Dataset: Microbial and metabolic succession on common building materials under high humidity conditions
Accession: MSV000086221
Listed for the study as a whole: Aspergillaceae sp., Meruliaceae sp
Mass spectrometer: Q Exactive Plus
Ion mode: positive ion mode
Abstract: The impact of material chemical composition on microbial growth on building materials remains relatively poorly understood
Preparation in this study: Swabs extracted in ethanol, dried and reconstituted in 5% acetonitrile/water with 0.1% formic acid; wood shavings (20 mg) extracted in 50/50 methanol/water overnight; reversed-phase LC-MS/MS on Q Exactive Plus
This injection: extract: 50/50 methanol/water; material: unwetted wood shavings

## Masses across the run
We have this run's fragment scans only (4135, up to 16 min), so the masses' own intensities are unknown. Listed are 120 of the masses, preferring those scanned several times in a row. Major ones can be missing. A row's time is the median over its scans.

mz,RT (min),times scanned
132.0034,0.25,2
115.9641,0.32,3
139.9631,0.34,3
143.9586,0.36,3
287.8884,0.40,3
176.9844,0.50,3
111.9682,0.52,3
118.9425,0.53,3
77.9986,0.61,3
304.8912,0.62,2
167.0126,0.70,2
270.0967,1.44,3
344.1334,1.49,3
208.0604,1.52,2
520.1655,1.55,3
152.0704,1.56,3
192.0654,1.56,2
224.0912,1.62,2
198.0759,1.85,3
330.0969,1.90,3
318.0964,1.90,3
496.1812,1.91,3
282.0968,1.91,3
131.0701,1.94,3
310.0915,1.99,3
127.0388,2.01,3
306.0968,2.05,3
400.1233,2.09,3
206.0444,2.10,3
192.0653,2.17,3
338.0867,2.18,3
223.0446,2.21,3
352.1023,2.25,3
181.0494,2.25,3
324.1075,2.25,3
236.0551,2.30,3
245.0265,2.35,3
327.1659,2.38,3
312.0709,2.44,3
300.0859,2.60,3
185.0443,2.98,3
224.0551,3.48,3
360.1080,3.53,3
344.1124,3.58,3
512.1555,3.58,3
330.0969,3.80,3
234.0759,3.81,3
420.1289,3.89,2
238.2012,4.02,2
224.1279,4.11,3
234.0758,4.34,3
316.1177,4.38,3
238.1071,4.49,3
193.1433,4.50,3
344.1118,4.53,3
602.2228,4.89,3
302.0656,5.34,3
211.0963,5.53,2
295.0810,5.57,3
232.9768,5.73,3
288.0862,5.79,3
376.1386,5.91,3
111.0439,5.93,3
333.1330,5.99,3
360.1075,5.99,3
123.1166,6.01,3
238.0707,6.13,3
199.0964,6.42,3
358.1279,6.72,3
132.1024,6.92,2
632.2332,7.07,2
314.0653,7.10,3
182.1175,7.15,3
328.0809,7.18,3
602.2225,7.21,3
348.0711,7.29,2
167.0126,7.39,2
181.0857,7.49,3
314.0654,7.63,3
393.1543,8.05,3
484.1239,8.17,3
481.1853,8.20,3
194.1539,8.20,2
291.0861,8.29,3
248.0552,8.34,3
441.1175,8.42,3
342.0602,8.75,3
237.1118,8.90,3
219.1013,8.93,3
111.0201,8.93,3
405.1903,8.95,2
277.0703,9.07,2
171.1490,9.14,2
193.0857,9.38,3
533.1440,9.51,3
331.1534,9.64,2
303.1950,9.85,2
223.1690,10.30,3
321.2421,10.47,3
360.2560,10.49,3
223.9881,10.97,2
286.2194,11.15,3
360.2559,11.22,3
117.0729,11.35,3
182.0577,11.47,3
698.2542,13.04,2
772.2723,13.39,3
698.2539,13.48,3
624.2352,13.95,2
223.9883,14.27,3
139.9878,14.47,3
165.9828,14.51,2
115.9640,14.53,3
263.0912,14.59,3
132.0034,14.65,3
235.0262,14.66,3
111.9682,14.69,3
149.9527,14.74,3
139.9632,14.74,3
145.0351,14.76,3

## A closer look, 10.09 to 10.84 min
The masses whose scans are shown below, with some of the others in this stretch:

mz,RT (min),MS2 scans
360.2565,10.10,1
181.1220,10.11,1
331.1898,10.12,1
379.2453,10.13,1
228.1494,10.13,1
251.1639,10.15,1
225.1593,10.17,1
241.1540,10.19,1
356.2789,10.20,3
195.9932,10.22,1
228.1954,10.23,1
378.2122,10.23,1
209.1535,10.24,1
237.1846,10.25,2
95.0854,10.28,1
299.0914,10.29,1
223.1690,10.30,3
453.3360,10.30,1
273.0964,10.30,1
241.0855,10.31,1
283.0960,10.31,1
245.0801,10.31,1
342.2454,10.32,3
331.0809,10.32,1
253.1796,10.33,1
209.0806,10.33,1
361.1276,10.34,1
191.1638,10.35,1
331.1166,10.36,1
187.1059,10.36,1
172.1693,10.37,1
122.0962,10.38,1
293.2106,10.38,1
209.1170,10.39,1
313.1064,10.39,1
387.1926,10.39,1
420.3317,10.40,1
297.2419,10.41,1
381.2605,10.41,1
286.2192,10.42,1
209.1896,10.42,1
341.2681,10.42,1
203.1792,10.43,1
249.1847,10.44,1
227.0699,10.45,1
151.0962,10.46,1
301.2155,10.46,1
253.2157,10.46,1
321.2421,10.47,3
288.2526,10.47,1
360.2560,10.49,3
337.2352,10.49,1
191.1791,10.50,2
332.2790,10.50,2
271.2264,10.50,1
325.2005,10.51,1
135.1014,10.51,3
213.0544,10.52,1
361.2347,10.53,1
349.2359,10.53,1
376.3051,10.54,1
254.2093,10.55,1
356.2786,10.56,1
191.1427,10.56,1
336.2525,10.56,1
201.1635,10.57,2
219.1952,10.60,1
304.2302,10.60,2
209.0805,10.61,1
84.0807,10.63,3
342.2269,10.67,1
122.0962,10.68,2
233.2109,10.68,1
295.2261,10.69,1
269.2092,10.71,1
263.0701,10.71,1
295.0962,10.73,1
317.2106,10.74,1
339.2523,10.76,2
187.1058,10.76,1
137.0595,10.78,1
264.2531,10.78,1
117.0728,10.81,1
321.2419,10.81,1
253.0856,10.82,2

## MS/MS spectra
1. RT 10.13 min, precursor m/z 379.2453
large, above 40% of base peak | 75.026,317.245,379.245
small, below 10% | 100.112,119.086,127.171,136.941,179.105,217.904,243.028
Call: Fragments: 317.245 C19H34NaO2+, 179.105 C9H16NaO2+, 119.086 C9H11+. Best ion formula, uncertain: C20H36NaO5+. Estimated probability 0.66.

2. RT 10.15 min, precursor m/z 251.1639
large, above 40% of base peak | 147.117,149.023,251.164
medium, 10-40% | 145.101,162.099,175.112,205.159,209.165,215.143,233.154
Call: Precursor loses H2O to 233.154, 2 H2O to 215.143, CH2O2 to 205.159. Fragments: 215.143 C15H19O+, 205.159 C14H21O+, 175.112 C12H15O+, 147.117 C11H15+. Ion C15H23O3+, likely [M+H]+ of C15H22O3; structure open. Estimated probability 0.84.

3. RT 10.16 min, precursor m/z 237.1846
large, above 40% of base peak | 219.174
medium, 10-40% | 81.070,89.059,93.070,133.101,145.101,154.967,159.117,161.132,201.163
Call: Assigned ions: 219.174 C15H23O+, 201.163 C15H21+, 161.132 C12H17+, 159.117 C12H15+, 133.101 C10H13+, 93.070 C7H9+. The ion is C15H25O2+. Estimated probability 1.00.

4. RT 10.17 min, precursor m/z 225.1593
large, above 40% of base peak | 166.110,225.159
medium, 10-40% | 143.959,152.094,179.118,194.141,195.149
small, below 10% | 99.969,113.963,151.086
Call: Precursor loses CH2O to 195.149, C2H6O to 179.118. Fragment formulas: 195.149 C11H19N2O+, 179.118 C10H15N2O+, 151.086 C8H11N2O+. Ion C12H21N2O2+, likely [M+H]+ of C12H20N2O2; structure open. Estimated probability 0.78.
Possible structures for C12H20N2O2 [M+H]+ (probability): Aspergillic acid, CCC(C)c1cnc(CC(C)C)c(=O)n1O: 14%; other: 86%

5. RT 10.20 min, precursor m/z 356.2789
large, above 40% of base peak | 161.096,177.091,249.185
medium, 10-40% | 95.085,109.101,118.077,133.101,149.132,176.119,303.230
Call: Peaks explained: 303.230 C20H31O2+, 177.091 C11H13O2+, 161.096 C11H13O+, 149.132 C11H17+. Ion C20H38NO4+, likely [M+NH4]+ of C20H34O4; structure open. Estimated probability 0.98.
Possible structures for C20H34O4 [M+NH4]+ (probability): CC(CCC1(C)C(C)CCC2(CO)C(CO)=CCCC21)CC(=O)O: 10%; other: 90%

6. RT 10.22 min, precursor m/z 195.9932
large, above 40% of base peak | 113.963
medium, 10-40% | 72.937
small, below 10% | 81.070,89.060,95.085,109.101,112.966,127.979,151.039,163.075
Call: No formula scored well. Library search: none.

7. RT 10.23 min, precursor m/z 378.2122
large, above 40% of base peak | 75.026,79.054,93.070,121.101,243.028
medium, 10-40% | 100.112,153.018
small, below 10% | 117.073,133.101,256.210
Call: Best ion formula, uncertain: C17H32NO8+. This spectrum alone may not be enough to confirm it. Estimated probability 0.50.
Possible structures for C17H28O8 [M+NH4]+ (probability): C(OCC(COCC1CO1)(COCC1CO1)COCC1CO1)C1CO1: 11%; other: 89%

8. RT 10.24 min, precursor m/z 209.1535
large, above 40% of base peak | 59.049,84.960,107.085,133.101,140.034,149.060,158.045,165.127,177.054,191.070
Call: Fragment formulas: 165.127 C11H17O+, 133.101 C10H13+, 107.085 C8H11+, 59.049 C3H7O+. The ion is C13H21O2+. Estimated probability 1.00.
Possible structures for C13H20O2 [M+H]+ (probability): CC(=O)C=CC12OC1(C)CCCC2(C)C: 32%; CC1CC=C2C(C)(C)CC(=O)CC2(C)O1: 9%; CC1=CC(=O)CC(C)(C)C1C=CC(C)O: 5%; other: 54%

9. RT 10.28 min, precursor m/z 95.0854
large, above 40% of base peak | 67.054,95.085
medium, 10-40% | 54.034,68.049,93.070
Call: The ion is C7H11+. Estimated probability 0.99.

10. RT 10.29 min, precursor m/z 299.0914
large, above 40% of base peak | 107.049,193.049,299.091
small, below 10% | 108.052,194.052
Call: Assigned product ions: 193.049 C10H9O4+, 107.049 C7H7O+. Ion C17H15O5+, likely [M+H]+ of C17H14O5; structure open. Estimated probability 1.00.

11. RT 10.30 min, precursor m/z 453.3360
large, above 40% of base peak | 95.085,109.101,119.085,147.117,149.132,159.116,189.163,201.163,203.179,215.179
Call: The ion is C30H45O3+. Estimated probability 1.00.

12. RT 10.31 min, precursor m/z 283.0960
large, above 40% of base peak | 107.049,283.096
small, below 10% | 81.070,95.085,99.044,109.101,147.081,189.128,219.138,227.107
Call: Peaks explained: 227.107 C15H15O2+, 147.081 C10H11O+, 107.049 C7H7O+, 81.070 C6H9+. The ion is C17H15O4+. Estimated probability 1.00.

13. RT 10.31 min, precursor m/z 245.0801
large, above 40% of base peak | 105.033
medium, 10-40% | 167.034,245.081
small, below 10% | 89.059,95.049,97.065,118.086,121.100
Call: Fragment formulas: 167.034 C8H7O4+, 105.033 C7H5O+, 97.065 C6H9O+, 95.049 C6H7O+. The ion is C14H13O4+. Estimated probability 1.00.

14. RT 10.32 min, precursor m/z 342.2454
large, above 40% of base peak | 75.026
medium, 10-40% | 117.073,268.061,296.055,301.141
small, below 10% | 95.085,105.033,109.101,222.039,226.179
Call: Best ion formula, uncertain: C19H36NO2S+. This scan alone may not settle the call. Estimated probability 0.77.

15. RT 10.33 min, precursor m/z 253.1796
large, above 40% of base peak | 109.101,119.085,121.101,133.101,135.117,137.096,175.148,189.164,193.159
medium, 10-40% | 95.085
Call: Assigned product ions: 193.159 C13H21O+, 135.117 C10H15+, 119.085 C9H11+, 109.101 C8H13+. Ion C15H25O3+, likely [M+H]+ of C15H24O3; structure open. Estimated probability 0.82.

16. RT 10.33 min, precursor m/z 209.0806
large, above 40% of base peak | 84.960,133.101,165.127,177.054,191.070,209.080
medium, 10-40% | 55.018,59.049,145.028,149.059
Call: Precursor loses H2O to 191.070, CH4O to 177.054, C2H4O2 to 149.059. The ion is C11H13O4+. This scan alone may not settle the call. Estimated probability 0.98.

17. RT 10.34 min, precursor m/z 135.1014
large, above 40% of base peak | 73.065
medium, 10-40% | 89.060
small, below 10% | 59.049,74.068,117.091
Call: Fragment formulas: 89.060 C4H9O2+, 73.065 C4H9O+. The ion is C6H15O3+. Estimated probability 1.00.

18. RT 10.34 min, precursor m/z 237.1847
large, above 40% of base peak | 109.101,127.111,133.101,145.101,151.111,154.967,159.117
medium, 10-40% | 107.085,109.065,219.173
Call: Peaks explained: 151.111 C10H15O+, 133.101 C10H13+, 127.111 C8H15O+, 109.101 C8H13+. The ion is C15H25O2+. Estimated probability 1.00.

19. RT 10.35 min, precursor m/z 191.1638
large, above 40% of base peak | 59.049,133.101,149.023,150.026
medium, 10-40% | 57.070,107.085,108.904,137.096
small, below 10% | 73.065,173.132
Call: Assigned ions: 107.085 C8H11+, 73.065 C4H9O+, 59.049 C3H7O+, 57.070 C4H9+. Ion C10H23O3+, likely [M+H]+ of C10H22O3; structure open. Some main peaks are unassigned, so the spectrum may be mixed.

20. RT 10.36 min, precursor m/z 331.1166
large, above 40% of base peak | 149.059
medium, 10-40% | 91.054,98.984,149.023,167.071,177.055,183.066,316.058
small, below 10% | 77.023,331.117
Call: Assigned ions: 183.066 C9H11O4+, 177.055 C10H9O3+, 149.059 C9H9O2+, 91.054 C7H7+. Ion C18H19O6+, likely [M+H]+ of C18H18O6; structure open. Estimated probability 0.89.

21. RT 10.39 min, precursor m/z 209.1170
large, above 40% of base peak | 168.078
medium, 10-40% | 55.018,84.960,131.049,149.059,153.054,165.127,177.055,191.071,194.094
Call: Peaks explained: 165.127 C11H17O+, 153.054 C8H9O3+, 149.059 C9H9O2+, 55.018 C3H3O+. Ion C12H17O3+, likely [M+H]+ of C12H16O3; structure open. Estimated probability 0.97.
Possible structures for C12H16O3 [M+H]+ (probability): Elemicin, C=CCc1cc(OC)c(OC)c(OC)c1: 50%; gamma-Asarone, C=CCc1cc(OC)c(OC)cc1OC: 27%; other: 23%

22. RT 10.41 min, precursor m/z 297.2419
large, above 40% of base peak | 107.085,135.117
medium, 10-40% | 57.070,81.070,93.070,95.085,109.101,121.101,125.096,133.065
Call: Peaks explained: 135.117 C10H15+, 107.085 C8H11+, 95.085 C7H11+. The ion is C18H33O3+. Estimated probability 1.00.

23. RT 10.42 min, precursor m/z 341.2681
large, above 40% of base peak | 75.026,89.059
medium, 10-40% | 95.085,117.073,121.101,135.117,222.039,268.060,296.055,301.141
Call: Assigned ions: 135.117 C10H15+, 121.101 C9H13+, 95.085 C7H11+. Ion C20H37O4+, likely [M+H]+ of C20H36O4; structure open. Some main peaks are unassigned, so the spectrum may be mixed.

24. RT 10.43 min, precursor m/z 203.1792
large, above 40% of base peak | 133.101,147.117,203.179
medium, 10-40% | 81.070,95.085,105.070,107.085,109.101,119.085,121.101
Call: Peaks explained: 147.117 C11H15+, 133.101 C10H13+, 121.101 C9H13+, 105.070 C8H9+, 95.085 C7H11+, 81.070 C6H9+. The ion is C15H23+. Estimated probability 1.00.

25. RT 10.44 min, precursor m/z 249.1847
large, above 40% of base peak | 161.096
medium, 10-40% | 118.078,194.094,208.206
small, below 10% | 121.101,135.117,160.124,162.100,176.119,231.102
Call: Assigned product ions: 161.096 C11H13O+, 135.117 C10H15+. The ion is C16H25O2+. Possibly formed in the source. Estimated probability 0.98.

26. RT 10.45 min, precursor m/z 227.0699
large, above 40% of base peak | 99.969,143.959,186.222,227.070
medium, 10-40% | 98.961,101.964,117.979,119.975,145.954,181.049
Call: Best ion formula, uncertain: C14H11O3+. Possibly formed in the source. Some main peaks are unassigned, so the spectrum may be mixed.

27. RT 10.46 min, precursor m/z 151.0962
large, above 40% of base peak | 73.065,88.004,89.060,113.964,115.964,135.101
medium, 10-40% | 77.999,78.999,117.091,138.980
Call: Assigned ions: 89.060 C4H9O2+, 73.065 C4H9O+. Ion C6H15O4+, likely [M+H]+ of C6H14O4; structure open. Some main peaks are unassigned, so the spectrum may be mixed.

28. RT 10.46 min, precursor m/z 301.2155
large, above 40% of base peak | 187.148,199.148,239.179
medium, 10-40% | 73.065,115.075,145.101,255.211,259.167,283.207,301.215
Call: Assigned ions: 239.179 C18H23+, 187.148 C14H19+. The ion is C20H29O2+. Estimated probability 1.00.

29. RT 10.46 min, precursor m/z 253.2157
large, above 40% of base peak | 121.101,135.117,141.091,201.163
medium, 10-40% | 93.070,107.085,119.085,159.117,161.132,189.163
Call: Fragments: 141.091 C8H13O2+, 135.117 C10H15+, 121.101 C9H13+. The ion is C16H29O2+. Estimated probability 0.96.

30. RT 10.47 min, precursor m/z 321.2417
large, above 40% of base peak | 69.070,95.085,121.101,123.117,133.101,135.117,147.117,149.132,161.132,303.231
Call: Fragments: 303.231 C20H31O2+, 161.132 C12H17+, 147.117 C11H15+, 133.101 C10H13+, 123.117 C9H15+, 95.085 C7H11+. The ion is C20H33O3+. Estimated probability 1.00.

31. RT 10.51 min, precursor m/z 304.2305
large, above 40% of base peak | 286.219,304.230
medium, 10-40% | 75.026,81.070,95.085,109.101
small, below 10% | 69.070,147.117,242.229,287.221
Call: Fragment formulas: 286.219 C16H32NOS+, 95.085 C7H11+, 75.026 C3H7S+. Formula only (level 4): ion C16H34NO2S+; adduct uncertain.

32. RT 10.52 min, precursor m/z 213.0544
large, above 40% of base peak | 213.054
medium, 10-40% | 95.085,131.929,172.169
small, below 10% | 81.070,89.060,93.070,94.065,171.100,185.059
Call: Precursor loses CO to 185.059. Best ion formula, uncertain: C13H9O3+. This ion alone may not settle the call.

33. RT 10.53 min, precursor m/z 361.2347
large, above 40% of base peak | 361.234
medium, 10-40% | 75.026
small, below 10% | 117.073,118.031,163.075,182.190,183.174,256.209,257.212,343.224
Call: The ion is C20H34NaO4+. This ion alone may not settle the call.

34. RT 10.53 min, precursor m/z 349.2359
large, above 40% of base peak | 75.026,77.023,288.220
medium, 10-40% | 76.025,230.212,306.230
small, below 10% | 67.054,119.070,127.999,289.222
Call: Precursor loses HNCO to 306.230. By mass alone: 119.070 C5H11O3+, 77.023 C2H5O3+, 67.054 C5H7+. No formula scored well. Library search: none.

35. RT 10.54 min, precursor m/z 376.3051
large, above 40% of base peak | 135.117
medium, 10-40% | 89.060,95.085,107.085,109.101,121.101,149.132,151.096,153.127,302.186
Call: Fragments: 135.117 C10H15+, 107.085 C8H11+. Ion C20H42NO5+, likely [M+NH4]+ of C20H38O5; structure open. Estimated probability 0.88.

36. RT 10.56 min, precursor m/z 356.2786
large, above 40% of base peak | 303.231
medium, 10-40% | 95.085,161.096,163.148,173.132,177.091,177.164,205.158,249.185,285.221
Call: Fragment formulas: 303.231 C20H31O2+, 285.221 C20H29O+, 177.164 C13H21+, 173.132 C13H17+, 161.096 C11H13O+, 95.085 C7H11+. Ion C20H38NO4+, likely [M+NH4]+ of C20H34O4; structure open. Estimated probability 0.96.
Possible structures for C20H34O4 [M+NH4]+ (probability): CC(CCC1(C)C(C)CCC2(CO)C(CO)=CCCC21)CC(=O)O: 10%; other: 90%

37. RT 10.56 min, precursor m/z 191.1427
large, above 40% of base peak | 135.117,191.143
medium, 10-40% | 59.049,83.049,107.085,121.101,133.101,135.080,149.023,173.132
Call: Fragment formulas: 173.132 C13H17+, 135.117 C10H15+, 135.080 C9H11O+, 121.101 C9H13+, 107.085 C8H11+, 59.049 C3H7O+. The ion is C13H19O+. Estimated probability 1.00.

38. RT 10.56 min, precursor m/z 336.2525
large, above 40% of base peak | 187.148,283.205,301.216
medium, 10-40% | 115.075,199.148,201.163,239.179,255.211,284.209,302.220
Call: Assigned ions: 301.216 C20H29O2+, 283.205 C20H27O+, 187.148 C14H19+. Ion C20H34NO3+, likely [M+NH4]+ of C20H30O3; structure open. Estimated probability 0.98.

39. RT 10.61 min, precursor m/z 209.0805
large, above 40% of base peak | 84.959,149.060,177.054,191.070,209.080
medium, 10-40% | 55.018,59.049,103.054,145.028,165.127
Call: Peaks explained: 191.070 C11H11O3+, 177.054 C10H9O3+, 149.060 C9H9O2+, 145.028 C9H5O2+. The ion is C11H13O4+. Estimated probability 1.00.

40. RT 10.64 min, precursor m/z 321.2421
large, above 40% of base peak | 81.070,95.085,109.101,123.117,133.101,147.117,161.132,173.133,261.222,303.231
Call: Assigned ions: 303.231 C20H31O2+, 123.117 C9H15+, 95.085 C7H11+, 81.070 C6H9+. The ion is C20H33O3+. Estimated probability 1.00.

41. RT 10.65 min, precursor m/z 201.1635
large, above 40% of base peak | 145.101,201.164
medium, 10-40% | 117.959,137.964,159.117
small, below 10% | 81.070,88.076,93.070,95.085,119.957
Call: Assigned product ions: 159.117 C12H15+, 145.101 C11H13+, 95.085 C7H11+, 93.070 C7H9+, 81.070 C6H9+. The ion is C15H21+. Estimated probability 0.99.

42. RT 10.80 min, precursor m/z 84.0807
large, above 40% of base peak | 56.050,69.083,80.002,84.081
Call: Ion C5H10N+, likely [M+H]+ of C5H9N; structure open. Estimated probability 0.91.
Possible structures for C5H9N [M+H]+ (probability): Pentanenitrile, CCCCC#N: 35%; 2-Methylbutyronitrile, CCC(C)C#N: 5%; 1-methyl-1-azaspiro[2.2]pentane, CN1CC12CC2: 3%; other: 57%

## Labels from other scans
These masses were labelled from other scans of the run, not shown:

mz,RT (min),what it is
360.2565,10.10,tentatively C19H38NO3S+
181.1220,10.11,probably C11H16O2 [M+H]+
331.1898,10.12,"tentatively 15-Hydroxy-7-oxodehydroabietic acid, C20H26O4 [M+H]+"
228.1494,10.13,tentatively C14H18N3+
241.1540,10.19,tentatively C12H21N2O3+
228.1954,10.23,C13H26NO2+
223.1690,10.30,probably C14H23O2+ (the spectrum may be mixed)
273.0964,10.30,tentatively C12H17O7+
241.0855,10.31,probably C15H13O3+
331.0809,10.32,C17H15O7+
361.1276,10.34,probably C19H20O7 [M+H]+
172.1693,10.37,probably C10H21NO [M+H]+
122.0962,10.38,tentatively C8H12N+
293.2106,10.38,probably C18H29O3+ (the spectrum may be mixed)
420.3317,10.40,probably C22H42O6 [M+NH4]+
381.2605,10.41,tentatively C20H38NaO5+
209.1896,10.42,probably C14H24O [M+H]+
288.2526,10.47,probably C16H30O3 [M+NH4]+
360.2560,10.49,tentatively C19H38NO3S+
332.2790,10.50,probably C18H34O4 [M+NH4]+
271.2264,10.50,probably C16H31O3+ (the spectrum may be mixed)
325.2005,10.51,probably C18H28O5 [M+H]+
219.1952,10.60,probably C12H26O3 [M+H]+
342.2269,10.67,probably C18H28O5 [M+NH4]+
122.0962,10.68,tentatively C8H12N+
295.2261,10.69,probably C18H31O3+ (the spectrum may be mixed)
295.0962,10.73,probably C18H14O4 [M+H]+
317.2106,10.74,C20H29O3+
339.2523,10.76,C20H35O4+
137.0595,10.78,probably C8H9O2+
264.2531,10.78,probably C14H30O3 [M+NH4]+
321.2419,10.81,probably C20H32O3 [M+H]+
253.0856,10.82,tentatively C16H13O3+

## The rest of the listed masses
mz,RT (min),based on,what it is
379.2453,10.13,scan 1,tentatively C20H36NaO5+
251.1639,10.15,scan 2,probably C15H22O3 [M+H]+
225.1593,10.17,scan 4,probably C12H20N2O2 [M+H]+
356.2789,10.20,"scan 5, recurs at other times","probably C20H34O4 [M+NH4]+ (perhaps background, or a peak's tail)"
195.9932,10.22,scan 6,not assigned
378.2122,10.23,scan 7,tentatively C17H32NO8+
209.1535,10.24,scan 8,C13H21O2+
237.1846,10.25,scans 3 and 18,C15H25O2+
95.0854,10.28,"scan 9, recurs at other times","C7H11+ (perhaps background, or a peak's tail)"
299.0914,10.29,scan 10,probably C17H14O5 [M+H]+
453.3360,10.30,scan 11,C30H45O3+
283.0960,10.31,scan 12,C17H15O4+
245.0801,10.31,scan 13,C14H13O4+
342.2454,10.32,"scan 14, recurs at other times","tentatively C19H36NO2S+ (perhaps background, or a peak's tail)"
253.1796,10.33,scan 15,probably C15H24O3 [M+H]+
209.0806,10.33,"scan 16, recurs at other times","probably C11H13O4+ (perhaps background, or a peak's tail)"
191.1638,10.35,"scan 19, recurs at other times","probably C10H22O3 [M+H]+ (the spectrum may be mixed) (perhaps background, or a peak's tail)"
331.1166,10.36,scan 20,probably C18H18O6 [M+H]+
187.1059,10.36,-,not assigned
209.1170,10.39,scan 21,probably C12H16O3 [M+H]+
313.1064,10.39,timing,probably [M+H-H2O]+ of the molecule that gives 331.1166 (C18H18O6)
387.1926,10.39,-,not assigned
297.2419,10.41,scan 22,C18H33O3+
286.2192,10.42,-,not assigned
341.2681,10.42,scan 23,probably C20H36O4 [M+H]+ (the spectrum may be mixed)
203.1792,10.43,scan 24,C15H23+
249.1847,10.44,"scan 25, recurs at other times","C16H25O2+ (perhaps background, or a peak's tail)"
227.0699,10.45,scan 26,tentatively C14H11O3+ (the spectrum may be mixed)
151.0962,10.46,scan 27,probably C6H14O4 [M+H]+ (the spectrum may be mixed)
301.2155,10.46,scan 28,C20H29O2+
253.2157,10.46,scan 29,C16H29O2+
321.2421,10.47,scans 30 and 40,C20H33O3+
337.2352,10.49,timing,probably [M+Na]+ of the molecule that gives 332.2790 (C18H34O4)
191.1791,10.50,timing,probably [M+H-H2O]+ of the molecule that gives 209.1896 (C14H24O)
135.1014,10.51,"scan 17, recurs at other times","C6H15O3+ (perhaps background, or a peak's tail)"
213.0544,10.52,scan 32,tentatively C13H9O3+
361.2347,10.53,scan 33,probably C20H34NaO4+
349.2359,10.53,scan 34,not assigned
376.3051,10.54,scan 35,probably C20H38O5 [M+NH4]+
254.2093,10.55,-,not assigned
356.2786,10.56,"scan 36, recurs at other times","probably C20H34O4 [M+NH4]+ (perhaps background, or a peak's tail)"
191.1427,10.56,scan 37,C13H19O+
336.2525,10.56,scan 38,probably C20H30O3 [M+NH4]+
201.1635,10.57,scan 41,C15H21+
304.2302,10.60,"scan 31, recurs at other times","C16H34NO2S+ (perhaps background, or a peak's tail)"
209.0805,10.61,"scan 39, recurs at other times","C11H13O4+ (perhaps background, or a peak's tail)"
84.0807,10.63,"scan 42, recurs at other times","probably C5H9N [M+H]+ (perhaps background, or a peak's tail)"
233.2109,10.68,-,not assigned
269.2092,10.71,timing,probably [M+Na]+ of the molecule that gives 264.2531 (C14H30O3)
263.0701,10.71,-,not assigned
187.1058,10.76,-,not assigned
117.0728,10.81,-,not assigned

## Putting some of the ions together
- At 10.36 min, 2 masses probably come from one molecule, C18H18O6: 331.1166 [M+H]+ and 313.1064 [M+H-H2O]+.
- At 10.42 min, 2 masses probably come from one molecule, C14H24O: 209.1896 [M+H]+ and 191.1791 [M+H-H2O]+.
- At 10.50 min, 2 masses probably come from one molecule, C18H34O4: 332.2790 [M+NH4]+ and 337.2352 [M+Na]+.
- At 10.78 min, 2 masses probably come from one molecule, C14H30O3: 264.2531 [M+NH4]+ and 269.2092 [M+Na]+.